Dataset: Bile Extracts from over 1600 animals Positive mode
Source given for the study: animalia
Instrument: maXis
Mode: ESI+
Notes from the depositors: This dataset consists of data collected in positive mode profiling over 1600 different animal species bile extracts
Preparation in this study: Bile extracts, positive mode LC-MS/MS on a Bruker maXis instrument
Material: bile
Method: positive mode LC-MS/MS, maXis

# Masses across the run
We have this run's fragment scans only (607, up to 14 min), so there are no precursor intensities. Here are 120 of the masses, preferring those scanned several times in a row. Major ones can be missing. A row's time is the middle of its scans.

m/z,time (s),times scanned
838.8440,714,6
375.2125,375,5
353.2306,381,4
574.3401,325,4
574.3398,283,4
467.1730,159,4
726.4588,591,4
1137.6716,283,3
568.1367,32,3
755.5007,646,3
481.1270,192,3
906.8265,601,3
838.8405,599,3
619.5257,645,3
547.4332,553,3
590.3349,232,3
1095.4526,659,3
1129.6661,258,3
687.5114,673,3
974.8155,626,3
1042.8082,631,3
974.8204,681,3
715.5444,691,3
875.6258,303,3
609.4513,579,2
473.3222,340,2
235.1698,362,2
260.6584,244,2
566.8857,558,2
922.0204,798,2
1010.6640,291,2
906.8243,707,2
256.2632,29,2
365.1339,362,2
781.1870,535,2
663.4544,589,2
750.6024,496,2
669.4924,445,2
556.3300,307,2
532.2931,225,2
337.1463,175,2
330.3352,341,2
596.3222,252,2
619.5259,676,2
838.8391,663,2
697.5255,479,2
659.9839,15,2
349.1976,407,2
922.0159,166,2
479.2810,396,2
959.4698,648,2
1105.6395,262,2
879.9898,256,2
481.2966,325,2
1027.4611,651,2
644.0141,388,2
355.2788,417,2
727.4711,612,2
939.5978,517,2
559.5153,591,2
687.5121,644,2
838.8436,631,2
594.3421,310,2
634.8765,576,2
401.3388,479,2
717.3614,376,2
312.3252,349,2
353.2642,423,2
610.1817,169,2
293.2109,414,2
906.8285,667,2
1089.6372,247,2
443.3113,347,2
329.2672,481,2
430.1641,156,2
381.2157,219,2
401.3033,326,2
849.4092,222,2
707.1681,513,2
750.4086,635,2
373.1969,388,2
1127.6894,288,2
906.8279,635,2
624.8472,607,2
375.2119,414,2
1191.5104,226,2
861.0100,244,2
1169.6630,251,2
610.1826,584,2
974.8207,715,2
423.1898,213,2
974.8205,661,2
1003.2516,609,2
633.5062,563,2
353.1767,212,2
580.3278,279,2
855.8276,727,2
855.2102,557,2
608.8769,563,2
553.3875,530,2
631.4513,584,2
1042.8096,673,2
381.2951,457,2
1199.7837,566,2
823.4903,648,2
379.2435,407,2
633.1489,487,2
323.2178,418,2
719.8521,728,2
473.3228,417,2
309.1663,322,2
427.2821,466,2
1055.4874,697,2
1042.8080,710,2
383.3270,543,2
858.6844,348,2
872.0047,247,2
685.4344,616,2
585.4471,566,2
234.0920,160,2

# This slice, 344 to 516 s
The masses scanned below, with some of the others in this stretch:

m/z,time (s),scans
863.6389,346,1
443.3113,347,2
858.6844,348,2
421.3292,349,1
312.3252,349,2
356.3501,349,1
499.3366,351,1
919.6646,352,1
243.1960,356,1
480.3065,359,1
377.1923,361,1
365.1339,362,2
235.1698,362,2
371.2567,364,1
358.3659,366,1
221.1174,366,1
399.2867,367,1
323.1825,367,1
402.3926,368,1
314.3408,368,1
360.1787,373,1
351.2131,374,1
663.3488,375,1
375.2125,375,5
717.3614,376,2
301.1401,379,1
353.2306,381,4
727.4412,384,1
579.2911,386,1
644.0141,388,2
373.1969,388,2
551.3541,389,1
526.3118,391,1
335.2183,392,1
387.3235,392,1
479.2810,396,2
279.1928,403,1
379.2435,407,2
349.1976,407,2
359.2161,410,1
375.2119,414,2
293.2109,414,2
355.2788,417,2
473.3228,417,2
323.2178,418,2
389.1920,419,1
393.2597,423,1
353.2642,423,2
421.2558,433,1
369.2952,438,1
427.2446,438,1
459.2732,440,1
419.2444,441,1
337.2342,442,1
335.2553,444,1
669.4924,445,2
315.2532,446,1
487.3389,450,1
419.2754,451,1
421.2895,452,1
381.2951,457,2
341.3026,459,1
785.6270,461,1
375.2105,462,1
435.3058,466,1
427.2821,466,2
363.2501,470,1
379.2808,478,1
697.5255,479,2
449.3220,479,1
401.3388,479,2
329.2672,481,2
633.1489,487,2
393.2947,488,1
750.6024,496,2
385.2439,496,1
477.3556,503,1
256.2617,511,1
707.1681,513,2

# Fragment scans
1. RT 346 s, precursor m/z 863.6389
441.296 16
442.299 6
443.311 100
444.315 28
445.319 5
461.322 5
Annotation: Best ion formula, uncertain: C52H88NaO8+. This ion alone may not settle the call.

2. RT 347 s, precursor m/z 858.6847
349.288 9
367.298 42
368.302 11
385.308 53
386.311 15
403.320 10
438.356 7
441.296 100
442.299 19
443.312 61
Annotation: Best ion formula, uncertain: C52H92NO8+. This ion alone may not settle the call.

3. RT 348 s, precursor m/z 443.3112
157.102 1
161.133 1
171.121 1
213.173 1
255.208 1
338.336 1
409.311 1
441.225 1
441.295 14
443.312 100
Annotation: Ranked ion formulas (unconfirmed): C23H43N2O6+, score 0.27. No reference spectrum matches.

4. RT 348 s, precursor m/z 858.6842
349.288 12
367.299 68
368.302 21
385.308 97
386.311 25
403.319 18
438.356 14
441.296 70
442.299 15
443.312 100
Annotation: Best ion formula, uncertain: C52H92NO8+. This ion alone may not settle the call.

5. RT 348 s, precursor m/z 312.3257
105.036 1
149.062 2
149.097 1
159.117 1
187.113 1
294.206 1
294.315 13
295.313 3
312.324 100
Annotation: Ranked ion formulas (unconfirmed): C20H42NO+, score 0.92. Top candidate: [M+H]+ of C20H41NO. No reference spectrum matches.

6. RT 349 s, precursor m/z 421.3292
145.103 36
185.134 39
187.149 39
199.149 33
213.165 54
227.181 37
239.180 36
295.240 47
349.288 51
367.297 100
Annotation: Best ion formula, uncertain: C26H45O4+. This ion alone may not settle the call. Much of the strong signal is not assigned to this ion.

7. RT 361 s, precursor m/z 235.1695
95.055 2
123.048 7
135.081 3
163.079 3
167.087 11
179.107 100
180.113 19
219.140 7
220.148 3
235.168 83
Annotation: Losses from the precursor: C4H8 to 179.107. Ranked ion formulas (unconfirmed): C15H23O2+, score 0.39. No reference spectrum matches.

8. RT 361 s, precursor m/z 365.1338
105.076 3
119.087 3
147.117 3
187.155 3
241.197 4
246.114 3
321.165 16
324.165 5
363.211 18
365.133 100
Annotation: Small ions: 147.117 C11H15+. Formula: undetermined. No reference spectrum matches.

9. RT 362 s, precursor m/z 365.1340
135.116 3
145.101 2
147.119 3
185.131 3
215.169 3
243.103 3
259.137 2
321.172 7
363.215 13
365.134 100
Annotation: Small ions: 145.101 C11H13+. Formula: undetermined. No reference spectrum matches.

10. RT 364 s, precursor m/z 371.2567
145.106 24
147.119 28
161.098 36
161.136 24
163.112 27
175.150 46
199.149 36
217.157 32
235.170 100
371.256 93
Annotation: Formula: undetermined. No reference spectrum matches.

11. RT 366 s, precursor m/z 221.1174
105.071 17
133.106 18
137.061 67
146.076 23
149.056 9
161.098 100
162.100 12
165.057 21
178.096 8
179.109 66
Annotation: Best ion formula, uncertain: C13H17O3+. The call may need more than this one scan. Much of the strong signal is not assigned to this ion.

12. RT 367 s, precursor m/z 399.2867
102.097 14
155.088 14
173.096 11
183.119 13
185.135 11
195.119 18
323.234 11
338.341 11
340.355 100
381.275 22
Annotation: Best ion formula, uncertain: C26H39O3+. A better scan would help confirm this. Much of the strong signal is not assigned to this ion.

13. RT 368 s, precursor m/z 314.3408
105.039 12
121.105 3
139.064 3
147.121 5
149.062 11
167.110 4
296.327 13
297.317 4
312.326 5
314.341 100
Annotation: Losses from the precursor: NH3 to 297.317. Formula: undetermined. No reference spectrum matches.

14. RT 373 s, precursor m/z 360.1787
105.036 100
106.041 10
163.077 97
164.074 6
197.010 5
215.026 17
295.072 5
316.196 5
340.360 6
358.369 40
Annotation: Best ion formula, uncertain: C20H26NO5+. This ion alone may not settle the call. Much of the strong signal is not assigned to this ion.

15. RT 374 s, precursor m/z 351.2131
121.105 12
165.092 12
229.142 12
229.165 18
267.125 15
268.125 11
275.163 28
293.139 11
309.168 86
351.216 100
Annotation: Losses from the precursor: C3H6 to 309.168. Formula: undetermined. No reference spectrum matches.

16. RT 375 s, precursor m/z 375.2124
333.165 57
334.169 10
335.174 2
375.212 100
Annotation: Ranked ion formulas (unconfirmed): C17H31N2O7+, score 0.09. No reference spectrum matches.

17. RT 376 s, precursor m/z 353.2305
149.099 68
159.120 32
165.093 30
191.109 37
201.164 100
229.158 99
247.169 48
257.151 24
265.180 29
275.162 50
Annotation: Best ion formula, uncertain: C20H33O5+. A better scan would help confirm this. Much of the strong signal is not assigned to this ion.

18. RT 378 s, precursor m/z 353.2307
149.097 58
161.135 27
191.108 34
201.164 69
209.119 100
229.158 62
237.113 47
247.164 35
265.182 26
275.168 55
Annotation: Likely formula C20H32O5 ([M+H]+, ion C20H33O5+).
Peak assignments:
  m/z 149.097 C10H13O+
  m/z 191.108 C12H15O2+
  m/z 201.164 C15H21+
  m/z 209.119 C12H17O3+
  m/z 237.113 C13H17O4+
  m/z 265.182 C16H25O3+

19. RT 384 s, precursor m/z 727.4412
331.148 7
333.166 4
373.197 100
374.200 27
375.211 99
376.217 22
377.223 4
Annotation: Comes out with scan 18, and together they fit one molecule, C20H32O5, as [M+H]+ there and [2M+Na]+ here. That would make the ion C40H64NaO10+.

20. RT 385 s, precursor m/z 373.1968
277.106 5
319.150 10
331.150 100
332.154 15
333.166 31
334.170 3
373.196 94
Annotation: Ranked ion formulas (unconfirmed): C17H29N2O7+, score 0.22. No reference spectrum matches.

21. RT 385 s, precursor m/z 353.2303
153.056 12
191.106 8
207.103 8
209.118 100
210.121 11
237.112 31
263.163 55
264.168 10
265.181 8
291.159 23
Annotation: Best ion formula, uncertain: C20H33O5+. A better scan would help confirm this.
Peak assignments:
  m/z 153.056 C8H9O3+
  m/z 207.103 C12H15O3+
  m/z 209.118 C12H17O3+
  m/z 237.112 C13H17O4+
  m/z 265.181 C16H25O3+
  m/z 291.159 C17H23O4+

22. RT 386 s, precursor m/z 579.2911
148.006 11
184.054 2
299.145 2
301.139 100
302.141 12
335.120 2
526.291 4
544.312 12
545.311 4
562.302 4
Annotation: Best ion formula, uncertain: C32H44NaO8+. A better scan would help confirm this.

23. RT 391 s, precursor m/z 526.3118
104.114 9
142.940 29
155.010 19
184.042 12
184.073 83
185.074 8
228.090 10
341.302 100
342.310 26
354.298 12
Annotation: Best ion formula, uncertain: C24H49NO9P+. A better scan would help confirm this.

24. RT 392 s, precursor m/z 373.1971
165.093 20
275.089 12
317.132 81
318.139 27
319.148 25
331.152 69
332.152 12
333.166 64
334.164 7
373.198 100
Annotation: Best ion formula, uncertain: C20H30NaO5+. A better scan would help confirm this.

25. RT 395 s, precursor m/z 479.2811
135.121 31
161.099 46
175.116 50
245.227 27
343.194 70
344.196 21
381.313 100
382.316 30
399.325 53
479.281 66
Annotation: Formula: undetermined. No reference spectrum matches.

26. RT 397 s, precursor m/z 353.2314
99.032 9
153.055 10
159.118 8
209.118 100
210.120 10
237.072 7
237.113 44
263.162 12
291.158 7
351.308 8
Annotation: The ion is C20H33O5+.
Peak assignments:
  m/z 153.055 C8H9O3+
  m/z 159.118 C12H15+
  m/z 209.118 C12H17O3+
  m/z 237.113 C13H17O4+

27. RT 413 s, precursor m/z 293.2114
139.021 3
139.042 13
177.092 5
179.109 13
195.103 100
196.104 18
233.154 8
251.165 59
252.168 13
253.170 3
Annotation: Ranked ion formulas (unconfirmed): C18H29O3+, score 0.51. If C18H29O3+: assigned ions: 251.165 C15H23O3+, 233.154 C15H21O2+, 195.103 C11H15O3+, 177.092 C11H13O2+. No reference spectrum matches.

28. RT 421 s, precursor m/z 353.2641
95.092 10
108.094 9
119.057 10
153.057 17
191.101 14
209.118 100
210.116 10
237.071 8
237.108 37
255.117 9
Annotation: Best ion formula, uncertain: C19H38NaO4+. This ion alone may not settle the call. Much of the strong signal is not assigned to this ion.

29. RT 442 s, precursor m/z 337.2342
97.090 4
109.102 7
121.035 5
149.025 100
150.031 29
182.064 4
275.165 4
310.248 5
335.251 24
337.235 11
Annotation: Best ion formula, uncertain: C18H34NaO4+.

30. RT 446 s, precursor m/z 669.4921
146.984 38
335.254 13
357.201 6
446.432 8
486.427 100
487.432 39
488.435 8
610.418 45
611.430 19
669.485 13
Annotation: Likely formula C35H71N2O6P ([M+Na]+, ion C35H71N2NaO6P+).

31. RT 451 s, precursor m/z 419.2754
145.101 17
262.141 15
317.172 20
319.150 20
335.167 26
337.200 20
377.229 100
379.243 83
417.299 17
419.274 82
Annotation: Small ions: 145.101 C11H13+. Formula: undetermined. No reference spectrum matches.

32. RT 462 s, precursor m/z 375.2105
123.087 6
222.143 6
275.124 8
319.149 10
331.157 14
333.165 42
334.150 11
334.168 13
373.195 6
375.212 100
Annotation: Losses from the precursor: C3H6 to 333.165, C4H8 to 319.149. Formula: undetermined. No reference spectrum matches.

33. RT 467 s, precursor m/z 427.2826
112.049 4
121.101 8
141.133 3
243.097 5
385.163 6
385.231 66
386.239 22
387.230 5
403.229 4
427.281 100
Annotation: Small ions: 121.101 C9H13+. Formula: undetermined. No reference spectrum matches.

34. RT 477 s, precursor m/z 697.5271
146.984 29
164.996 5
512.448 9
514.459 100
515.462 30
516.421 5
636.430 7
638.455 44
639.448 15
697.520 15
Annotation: Likely formula C37H75N2O6P ([M+Na]+, ion C37H75N2NaO6P+).
Peak assignments:
  m/z 146.984 C4H4O4P+
  m/z 514.459 C32H61NNaO2+
  m/z 638.455 C34H66NNaO6P+
  m/z 639.448 C33H65N2NaO6P+

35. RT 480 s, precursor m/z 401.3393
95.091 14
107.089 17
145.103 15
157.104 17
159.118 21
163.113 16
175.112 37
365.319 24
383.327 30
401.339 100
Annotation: Small ions: 163.113 C11H15O+, 159.118 C12H15+. Formula: undetermined. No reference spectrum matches.

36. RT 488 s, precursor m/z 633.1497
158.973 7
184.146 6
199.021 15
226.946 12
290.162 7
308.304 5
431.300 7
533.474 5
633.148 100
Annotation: Reads as siloxane background ion. A better scan would help confirm this.

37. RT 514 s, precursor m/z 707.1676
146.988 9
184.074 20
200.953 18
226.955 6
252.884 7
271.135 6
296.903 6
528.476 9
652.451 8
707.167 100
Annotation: Reads as siloxane background ion. A better scan would help confirm this.

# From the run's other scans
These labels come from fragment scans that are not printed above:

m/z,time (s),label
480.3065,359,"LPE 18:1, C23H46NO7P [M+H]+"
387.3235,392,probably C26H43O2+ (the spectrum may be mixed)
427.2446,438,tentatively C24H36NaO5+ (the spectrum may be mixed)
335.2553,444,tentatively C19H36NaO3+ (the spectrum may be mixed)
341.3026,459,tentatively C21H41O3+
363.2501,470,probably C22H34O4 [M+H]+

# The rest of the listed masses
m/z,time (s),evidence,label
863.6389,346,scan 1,tentatively C52H88NaO8+
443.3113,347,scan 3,not assigned
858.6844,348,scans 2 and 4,tentatively C52H92NO8+
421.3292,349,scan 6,tentatively C26H45O4+ (the spectrum may be mixed)
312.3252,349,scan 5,not assigned
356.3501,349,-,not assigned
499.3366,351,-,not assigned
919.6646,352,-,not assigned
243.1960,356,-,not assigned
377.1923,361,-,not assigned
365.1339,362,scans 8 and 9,not assigned
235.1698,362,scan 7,not assigned
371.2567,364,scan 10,not assigned
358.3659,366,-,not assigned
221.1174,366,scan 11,tentatively C13H17O3+ (the spectrum may be mixed)
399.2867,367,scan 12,tentatively C26H39O3+ (the spectrum may be mixed)
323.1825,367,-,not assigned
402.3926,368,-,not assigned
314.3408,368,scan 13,not assigned
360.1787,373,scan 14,tentatively C20H26NO5+ (the spectrum may be mixed)
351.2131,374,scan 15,not assigned
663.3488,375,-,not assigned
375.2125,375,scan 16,not assigned
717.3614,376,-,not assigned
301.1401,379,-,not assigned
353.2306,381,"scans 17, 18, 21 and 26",probably C20H32O5 [M+H]+
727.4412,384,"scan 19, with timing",probably [2M+Na]+ of the molecule that gives 353.2306 (C20H32O5)
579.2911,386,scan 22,tentatively C32H44NaO8+
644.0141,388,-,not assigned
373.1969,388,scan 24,tentatively C20H30NaO5+
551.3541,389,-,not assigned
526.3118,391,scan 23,tentatively C24H49NO9P+
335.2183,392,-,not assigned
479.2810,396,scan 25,not assigned
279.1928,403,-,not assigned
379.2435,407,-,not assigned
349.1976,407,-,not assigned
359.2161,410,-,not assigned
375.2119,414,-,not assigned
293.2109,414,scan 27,not assigned
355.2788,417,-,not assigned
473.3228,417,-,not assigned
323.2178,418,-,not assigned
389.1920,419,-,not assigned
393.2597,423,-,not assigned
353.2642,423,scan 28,tentatively C19H38NaO4+ (the spectrum may be mixed)
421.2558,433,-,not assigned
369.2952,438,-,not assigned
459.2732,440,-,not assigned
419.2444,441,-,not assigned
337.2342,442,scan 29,tentatively C18H34NaO4+
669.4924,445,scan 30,probably C35H71N2O6P [M+Na]+
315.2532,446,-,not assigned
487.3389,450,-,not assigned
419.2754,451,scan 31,not assigned
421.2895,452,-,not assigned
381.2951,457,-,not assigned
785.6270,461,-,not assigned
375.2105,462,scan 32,not assigned
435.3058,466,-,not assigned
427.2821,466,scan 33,not assigned
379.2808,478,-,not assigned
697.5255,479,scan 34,probably C37H75N2O6P [M+Na]+
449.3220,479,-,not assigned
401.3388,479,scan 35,not assigned
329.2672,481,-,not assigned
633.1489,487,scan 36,probably a siloxane background ion
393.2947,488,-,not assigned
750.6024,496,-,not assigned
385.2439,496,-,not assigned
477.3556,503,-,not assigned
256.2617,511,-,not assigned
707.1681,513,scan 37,probably a siloxane background ion

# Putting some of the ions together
- At 381 s, 2 masses probably come from one molecule, C20H32O5: 353.2306 [M+H]+ and 727.4412 [2M+Na]+.